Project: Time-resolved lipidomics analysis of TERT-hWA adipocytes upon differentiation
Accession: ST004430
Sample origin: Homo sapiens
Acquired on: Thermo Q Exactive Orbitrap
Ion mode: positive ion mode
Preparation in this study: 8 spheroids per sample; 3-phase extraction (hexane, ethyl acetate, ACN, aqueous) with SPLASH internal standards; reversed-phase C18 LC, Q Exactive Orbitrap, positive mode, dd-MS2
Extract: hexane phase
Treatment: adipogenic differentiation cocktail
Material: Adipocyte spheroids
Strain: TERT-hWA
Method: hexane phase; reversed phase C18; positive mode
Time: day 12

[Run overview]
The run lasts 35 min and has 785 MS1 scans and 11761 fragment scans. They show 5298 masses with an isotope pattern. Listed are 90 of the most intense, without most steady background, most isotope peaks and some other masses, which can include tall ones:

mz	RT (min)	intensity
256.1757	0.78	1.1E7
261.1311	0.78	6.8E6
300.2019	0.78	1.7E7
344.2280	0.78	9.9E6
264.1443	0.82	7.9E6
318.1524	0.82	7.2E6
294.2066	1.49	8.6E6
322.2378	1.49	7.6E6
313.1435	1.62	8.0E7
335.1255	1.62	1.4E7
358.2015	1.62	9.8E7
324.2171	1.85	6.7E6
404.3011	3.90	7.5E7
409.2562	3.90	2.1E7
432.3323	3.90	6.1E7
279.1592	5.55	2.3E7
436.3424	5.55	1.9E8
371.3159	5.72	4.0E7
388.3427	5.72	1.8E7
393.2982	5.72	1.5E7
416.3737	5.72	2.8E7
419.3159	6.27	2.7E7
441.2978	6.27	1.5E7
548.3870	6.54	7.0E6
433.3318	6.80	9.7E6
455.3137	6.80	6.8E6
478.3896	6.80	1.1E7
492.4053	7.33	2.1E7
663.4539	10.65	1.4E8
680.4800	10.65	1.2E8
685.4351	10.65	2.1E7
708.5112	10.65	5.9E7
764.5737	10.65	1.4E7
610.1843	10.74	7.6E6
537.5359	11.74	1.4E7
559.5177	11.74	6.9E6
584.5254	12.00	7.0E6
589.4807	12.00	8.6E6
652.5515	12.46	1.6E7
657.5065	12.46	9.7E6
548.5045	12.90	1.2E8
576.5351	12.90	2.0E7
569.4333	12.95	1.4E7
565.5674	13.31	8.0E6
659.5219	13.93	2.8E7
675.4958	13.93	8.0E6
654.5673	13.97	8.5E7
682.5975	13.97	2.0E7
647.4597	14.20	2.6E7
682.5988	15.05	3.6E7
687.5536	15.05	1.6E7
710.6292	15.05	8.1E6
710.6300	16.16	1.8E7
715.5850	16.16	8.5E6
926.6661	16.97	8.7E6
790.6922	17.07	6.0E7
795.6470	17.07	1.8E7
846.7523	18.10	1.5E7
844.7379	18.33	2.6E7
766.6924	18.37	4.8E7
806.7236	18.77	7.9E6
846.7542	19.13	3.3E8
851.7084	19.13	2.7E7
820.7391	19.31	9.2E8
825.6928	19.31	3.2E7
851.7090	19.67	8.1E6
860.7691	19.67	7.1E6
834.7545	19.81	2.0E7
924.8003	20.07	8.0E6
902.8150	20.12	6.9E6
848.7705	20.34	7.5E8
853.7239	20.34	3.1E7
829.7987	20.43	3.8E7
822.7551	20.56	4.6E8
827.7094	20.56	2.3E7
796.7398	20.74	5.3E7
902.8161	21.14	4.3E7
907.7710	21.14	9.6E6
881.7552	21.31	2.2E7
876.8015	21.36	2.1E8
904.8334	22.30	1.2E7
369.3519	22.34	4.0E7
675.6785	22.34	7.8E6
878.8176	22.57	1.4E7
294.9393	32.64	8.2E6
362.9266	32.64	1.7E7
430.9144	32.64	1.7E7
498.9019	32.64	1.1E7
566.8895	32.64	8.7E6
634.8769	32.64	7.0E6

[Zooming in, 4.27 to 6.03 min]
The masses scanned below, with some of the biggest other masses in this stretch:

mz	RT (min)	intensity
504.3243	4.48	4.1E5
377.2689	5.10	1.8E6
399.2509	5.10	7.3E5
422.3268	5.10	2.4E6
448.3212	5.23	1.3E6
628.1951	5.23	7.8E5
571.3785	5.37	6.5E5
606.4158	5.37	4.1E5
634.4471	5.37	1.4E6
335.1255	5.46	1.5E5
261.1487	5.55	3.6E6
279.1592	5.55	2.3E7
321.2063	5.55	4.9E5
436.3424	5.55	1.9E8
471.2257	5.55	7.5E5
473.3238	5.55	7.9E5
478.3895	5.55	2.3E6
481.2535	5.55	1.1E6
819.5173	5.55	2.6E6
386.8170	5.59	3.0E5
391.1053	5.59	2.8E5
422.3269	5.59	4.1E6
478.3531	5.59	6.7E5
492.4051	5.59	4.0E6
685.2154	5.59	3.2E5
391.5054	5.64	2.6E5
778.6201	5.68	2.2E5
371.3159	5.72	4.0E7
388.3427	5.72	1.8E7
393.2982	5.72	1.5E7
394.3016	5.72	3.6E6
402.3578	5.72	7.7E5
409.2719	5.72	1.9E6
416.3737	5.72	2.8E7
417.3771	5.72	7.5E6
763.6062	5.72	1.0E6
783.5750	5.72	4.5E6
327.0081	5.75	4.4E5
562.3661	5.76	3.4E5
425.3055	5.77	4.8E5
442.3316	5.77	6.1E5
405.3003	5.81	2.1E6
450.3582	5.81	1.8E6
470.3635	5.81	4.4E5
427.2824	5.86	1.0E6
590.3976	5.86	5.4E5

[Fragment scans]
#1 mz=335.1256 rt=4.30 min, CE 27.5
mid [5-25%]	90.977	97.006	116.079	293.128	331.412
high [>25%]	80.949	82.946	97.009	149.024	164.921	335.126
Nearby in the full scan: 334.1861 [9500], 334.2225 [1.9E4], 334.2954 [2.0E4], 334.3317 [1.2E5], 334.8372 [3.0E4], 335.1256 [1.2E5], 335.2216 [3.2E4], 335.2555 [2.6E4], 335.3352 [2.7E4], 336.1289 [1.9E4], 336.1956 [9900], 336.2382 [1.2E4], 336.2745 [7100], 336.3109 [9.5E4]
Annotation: Composition C19H20NaO4+; not identified further. Another ion of the same compound would help confirm this. Some main peaks are unassigned, so the spectrum may be mixed. The spectrum may be mixed.

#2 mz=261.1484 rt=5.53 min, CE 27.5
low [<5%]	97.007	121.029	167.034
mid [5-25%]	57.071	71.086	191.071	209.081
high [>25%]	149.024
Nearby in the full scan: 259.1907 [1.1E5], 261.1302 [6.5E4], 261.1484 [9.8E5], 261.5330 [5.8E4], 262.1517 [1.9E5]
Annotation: Composition C16H21O3+; not identified further.
Peak formulas, by exact mass:
57.071 = C4H9+
71.086 = C5H11+
149.024 = C8H5O3+
191.071 = C11H11O3+ (C5H10 lost)

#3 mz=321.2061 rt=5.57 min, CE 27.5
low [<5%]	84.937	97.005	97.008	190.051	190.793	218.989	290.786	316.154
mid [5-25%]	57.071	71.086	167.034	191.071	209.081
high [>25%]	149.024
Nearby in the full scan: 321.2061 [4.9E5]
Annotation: C19H29O4+; most likely C19H28O4 as [M+H]+. No structure assigned. Class: Benzene and substituted derivatives.
Peak formulas, by exact mass:
57.071 = C4H9+
71.086 = C5H11+
149.024 = C8H5O3+
167.034 = C8H7O4+
191.071 = C11H11O3+
209.081 = C11H13O4+
Possible structures for C19H28O4 [M+H]+ (probability):
CCCCCCC(C)OC(=O)c1ccccc1C(=O)OCCC (in silico) (0.14)
Phthalic acid, octyl propyl ester, CCCCCCCCOC(=O)c1ccccc1C(=O)OCCC (0.09)
2-undecoxycarbonylbenzoic acid, CCCCCCCCCCCOC(=O)c1ccccc1C(=O)O (0.06)
2-O-(2-ethylhexyl) 1-O-propyl benzene-1,2-dicarboxylate, CCCCC(CC)COC(=O)c1ccccc1C(=O)OCCC (0.03)
CCCCCC(CC)OC(=O)c1ccccc1C(=O)OCCC (in silico) (0.03)
something else (0.65)

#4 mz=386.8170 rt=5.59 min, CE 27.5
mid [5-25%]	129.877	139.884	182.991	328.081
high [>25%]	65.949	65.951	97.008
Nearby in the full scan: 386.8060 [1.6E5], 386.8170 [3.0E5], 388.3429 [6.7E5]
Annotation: Likely inorganic or metal-containing ion.

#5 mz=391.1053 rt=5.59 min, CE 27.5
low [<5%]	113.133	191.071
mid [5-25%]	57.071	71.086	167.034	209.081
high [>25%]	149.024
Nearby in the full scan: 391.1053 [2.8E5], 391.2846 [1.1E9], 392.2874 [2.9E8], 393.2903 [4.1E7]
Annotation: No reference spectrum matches. Tentative formulas, best first: C16H23O9S+, score 0.61. If right, neutral C16H22O9S, [M+H]+. Under C16H23O9S+: fragment formulas: 209.081 C11H13O4+, 191.071 C11H11O3+, 167.034 C8H7O4+, 149.024 C8H5O3+, 71.086 C5H11+, 57.071 C4H9+. The spectrum may be mixed.

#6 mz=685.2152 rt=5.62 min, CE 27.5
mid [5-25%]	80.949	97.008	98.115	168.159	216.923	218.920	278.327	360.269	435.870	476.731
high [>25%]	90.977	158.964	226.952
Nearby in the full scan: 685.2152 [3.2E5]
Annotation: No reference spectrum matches. Formula: undetermined.

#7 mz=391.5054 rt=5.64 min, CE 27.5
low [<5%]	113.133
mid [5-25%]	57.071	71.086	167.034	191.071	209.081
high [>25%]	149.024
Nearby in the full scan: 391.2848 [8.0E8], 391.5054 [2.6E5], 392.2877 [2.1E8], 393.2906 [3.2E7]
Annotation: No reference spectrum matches. Formula: undetermined. Low-mass fragments fit 71.086 C5H11+, 57.071 C4H9+. The spectrum may be mixed.

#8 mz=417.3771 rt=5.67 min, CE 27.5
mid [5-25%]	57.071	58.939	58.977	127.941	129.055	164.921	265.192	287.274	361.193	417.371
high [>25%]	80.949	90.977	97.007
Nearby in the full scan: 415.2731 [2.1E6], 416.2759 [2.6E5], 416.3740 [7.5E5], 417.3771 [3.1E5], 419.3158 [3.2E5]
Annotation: Ion formula probably C24H50NO4+. The selected precursor is its M+1 isotope peak.

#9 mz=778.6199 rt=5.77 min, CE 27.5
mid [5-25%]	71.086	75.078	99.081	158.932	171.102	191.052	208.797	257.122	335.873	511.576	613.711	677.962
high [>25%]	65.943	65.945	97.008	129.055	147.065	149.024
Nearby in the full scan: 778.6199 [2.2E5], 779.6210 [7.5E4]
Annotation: Ion formula probably C46H84NO8+. Another ion of the same compound would help confirm this. Some main peaks are unassigned, so the spectrum may be mixed.

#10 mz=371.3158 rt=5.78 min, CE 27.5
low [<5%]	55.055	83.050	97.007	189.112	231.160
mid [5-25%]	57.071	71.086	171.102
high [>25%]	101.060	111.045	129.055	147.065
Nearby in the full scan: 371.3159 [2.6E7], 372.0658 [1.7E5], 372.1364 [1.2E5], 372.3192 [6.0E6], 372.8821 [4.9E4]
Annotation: C22H42O4, seen as [M+H]+. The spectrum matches Di(2-ethylhexyl) adipate, CCCCC(CC)COC(=O)CCCCC(=O)OCC(CC)CCCC (MSI level 2).
Peak formulas, by exact mass:
55.055 = C4H7+
57.071 = C4H9+ (*CCCC)
71.086 = C5H11+
83.050 = C5H7O+
101.060 = C5H9O2+
111.045 = C6H7O2+
129.055 = C6H9O3+
147.065 = C6H11O4+

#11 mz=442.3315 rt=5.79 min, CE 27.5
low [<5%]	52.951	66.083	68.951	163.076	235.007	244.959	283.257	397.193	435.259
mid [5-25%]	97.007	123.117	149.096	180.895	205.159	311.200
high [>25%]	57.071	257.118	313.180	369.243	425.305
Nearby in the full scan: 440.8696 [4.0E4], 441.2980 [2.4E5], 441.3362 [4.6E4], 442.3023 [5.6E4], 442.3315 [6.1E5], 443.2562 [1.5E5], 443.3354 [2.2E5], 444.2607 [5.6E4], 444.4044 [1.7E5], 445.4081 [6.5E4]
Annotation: Composition C28H44NO3+; not identified further.
Peak formulas, by exact mass:
57.071 = C4H9+
123.117 = C9H15+
149.096 = C10H13O+
163.076 = C10H11O2+
205.159 = C14H21O+
257.118 = C16H17O3+
313.180 = C20H25O3+
369.243 = C24H33O3+ (C4H11N lost)
425.305 = C28H41O3+ (NH3 lost)

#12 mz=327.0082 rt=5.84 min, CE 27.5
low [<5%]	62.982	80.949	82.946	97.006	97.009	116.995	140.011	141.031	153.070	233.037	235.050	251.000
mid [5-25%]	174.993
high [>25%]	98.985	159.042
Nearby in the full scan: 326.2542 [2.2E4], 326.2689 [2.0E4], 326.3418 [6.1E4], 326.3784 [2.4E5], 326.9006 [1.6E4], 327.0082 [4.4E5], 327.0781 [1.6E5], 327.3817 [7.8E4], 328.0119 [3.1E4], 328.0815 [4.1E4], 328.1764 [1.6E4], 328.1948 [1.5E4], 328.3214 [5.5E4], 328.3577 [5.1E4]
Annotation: Ion formula probably C9H19Cl3O4P+.

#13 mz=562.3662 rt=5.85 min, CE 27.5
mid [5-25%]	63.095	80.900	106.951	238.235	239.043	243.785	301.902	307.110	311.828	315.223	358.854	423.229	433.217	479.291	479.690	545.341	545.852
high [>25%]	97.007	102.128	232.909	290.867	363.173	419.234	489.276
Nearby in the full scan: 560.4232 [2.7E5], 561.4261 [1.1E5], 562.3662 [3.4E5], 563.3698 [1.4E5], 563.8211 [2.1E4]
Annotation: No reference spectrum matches. Formula: undetermined. Neutral losses: NH3 to 545.341. Low-mass fragments fit 102.128 C6H16N+.

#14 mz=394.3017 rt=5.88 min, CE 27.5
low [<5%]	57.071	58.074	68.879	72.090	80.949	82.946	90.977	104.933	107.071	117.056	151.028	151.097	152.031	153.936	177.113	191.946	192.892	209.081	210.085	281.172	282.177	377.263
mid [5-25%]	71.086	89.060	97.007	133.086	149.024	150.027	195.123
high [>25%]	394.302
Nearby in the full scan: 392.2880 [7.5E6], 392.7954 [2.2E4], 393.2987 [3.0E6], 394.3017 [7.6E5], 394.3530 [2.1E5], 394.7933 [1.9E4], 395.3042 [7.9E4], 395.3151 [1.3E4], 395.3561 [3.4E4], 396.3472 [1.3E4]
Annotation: Composition C22H42NaO4+; not identified further. The selected precursor is its M+1 isotope peak.

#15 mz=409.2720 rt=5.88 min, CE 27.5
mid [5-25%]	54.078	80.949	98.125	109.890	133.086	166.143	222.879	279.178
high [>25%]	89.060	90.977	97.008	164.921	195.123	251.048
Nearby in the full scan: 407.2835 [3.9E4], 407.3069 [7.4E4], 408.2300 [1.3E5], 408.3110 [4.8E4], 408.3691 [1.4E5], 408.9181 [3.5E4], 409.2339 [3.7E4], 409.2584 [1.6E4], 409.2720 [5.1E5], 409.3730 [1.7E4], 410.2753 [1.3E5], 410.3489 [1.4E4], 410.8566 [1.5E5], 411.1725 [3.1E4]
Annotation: Comes out with scan 10, and together they fit one molecule, C22H42O4, as [M+H]+ there and [M+K]+ here. That would make the ion C22H42KO4+.

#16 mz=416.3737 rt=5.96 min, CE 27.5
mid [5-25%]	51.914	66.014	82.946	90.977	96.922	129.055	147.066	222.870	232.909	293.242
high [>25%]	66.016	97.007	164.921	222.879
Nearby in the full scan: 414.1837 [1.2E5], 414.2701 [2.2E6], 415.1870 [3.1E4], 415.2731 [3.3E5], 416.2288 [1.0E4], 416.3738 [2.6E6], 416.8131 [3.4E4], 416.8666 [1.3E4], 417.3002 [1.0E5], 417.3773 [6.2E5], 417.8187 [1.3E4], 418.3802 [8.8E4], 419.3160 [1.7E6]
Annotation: Ion formula probably C24H50NO4+. A better scan would help confirm this. Some main peaks are unassigned, so the spectrum may be mixed.

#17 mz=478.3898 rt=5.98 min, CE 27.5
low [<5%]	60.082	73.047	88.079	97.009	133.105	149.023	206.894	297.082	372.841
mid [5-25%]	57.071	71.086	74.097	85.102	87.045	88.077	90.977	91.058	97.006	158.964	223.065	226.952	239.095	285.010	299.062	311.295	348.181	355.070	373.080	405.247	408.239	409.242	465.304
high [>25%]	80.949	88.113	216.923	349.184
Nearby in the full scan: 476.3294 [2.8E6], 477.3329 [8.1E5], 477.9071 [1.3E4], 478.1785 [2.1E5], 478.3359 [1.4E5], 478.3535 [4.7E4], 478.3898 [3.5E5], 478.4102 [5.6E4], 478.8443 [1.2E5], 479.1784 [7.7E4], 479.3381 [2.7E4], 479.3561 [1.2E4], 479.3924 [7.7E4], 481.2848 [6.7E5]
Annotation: Ion formula probably C29H52NO4+. A better scan would help confirm this. Some main peaks are unassigned, so the spectrum may be mixed. The spectrum may be mixed.

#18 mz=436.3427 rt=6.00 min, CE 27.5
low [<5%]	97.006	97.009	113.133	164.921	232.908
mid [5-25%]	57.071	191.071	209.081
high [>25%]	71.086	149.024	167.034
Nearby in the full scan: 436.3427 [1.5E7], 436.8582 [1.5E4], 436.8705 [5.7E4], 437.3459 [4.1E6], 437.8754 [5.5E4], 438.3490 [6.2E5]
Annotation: C26H46NO4+; most likely C26H42O4 as [M+NH4]+. No structure assigned. Class: Benzene and substituted derivatives.
Peak formulas, by exact mass:
57.071 = C4H9+
71.086 = C5H11+
149.024 = C8H5O3+
167.034 = C8H7O4+
191.071 = C11H11O3+
209.081 = C11H13O4+
Possible structures for C26H42O4 [M+NH4]+ (probability):
Dinonyl phthalate, CCCCCCCCCOC(=O)c1ccccc1C(=O)OCCCCCCCCC (0.11)
Octyl decyl phthalate, CCCCCCCCCCOC(=O)c1ccccc1C(=O)OCCCCCCCC (0.05)
1-O-heptyl 2-O-undecyl benzene-1,2-dicarboxylate, CCCCCCCCCCCOC(=O)c1ccccc1C(=O)OCCCCCCC (0.04)
bis(2-ethylheptyl) benzene-1,2-dicarboxylate, CCCCCC(CC)COC(=O)c1ccccc1C(=O)OCC(CC)CCCCC (0.03)
something else (0.77)

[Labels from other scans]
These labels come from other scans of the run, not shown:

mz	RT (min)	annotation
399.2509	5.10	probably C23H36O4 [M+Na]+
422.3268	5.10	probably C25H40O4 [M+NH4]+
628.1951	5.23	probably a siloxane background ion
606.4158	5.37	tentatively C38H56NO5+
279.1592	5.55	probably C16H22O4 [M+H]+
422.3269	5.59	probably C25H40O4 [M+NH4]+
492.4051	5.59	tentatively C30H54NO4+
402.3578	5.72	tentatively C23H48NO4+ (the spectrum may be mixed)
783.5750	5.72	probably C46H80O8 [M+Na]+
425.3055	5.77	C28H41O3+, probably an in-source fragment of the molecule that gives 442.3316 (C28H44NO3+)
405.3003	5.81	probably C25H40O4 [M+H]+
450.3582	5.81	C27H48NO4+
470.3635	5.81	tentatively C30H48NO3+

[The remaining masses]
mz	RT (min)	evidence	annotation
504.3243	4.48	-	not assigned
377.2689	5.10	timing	probably [M+H]+ of the molecule that gives 399.2509 (C23H36O4)
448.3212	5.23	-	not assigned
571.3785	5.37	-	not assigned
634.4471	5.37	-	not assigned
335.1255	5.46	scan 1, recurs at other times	probably C19H20NaO4+ (the spectrum may be mixed) (perhaps background, or a peak's tail)
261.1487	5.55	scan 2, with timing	probably [M+H-H2O]+ of the molecule that gives 279.1592 (C16H22O4)
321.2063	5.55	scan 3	probably C19H28O4 [M+H]+
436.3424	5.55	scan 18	probably C26H42O4 [M+NH4]+
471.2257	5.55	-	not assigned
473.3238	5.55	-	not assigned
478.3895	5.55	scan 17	tentatively C29H52NO4+ (the spectrum may be mixed)
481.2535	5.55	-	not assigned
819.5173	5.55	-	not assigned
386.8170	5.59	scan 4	probably an inorganic or metal-containing ion
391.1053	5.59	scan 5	not assigned
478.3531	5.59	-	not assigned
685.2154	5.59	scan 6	not assigned
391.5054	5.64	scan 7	not assigned
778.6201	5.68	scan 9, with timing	probably [M+NH4]+ of the molecule that gives 783.5750 (C46H80O8)
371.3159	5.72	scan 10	putatively Di(2-ethylhexyl) adipate, C22H42O4 [M+H]+, usually a lab contaminant
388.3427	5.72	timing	probably [M+NH4]+ of the molecule that gives 371.3159 (putatively Di(2-ethylhexyl) adipate), usually a lab contaminant
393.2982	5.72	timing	probably [M+Na]+ of the molecule that gives 371.3159 (putatively Di(2-ethylhexyl) adipate), usually a lab contaminant
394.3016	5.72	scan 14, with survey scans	probably an isotope peak of 393.2982
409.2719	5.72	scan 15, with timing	probably [M+K]+ of the molecule that gives 371.3159 (putatively Di(2-ethylhexyl) adipate), usually a lab contaminant
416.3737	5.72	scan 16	tentatively C24H50NO4+ (the spectrum may be mixed)
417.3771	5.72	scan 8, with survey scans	probably an isotope peak of 416.3737
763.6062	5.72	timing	probably [2M+Na]+ of the molecule that gives 371.3159 (putatively Di(2-ethylhexyl) adipate), usually a lab contaminant
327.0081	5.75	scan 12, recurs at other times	tentatively C9H19Cl3O4P+ (perhaps background, or a peak's tail)
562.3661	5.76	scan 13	not assigned
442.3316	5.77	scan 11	C28H44NO3+
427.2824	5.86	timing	probably [M+Na]+ of the molecule that gives 405.3003 (C25H40O4)
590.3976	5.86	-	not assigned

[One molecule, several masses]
- At 5.10 min, 2 masses probably come from one molecule, C23H36O4: 399.2509 [M+Na]+ and 377.2689 [M+H]+.
- At 5.55 min, 2 masses probably come from one molecule, C16H22O4: 279.1592 [M+H]+ and 261.1487 [M+H-H2O]+.
- At 5.72 min, 5 masses probably come from one molecule, putatively Di(2-ethylhexyl) adipate (C22H42O4), usually a lab contaminant: 371.3159 [M+H]+, 393.2982 [M+Na]+, 388.3427 [M+NH4]+, 409.2719 [M+K]+ and 763.6062 [2M+Na]+.
- At 5.72 min, 2 masses probably come from one molecule, C46H80O8: 783.5750 [M+Na]+ and 778.6201 [M+NH4]+.
- At 5.81 min, 2 masses probably come from one molecule, C25H40O4: 405.3003 [M+H]+ and 427.2824 [M+Na]+.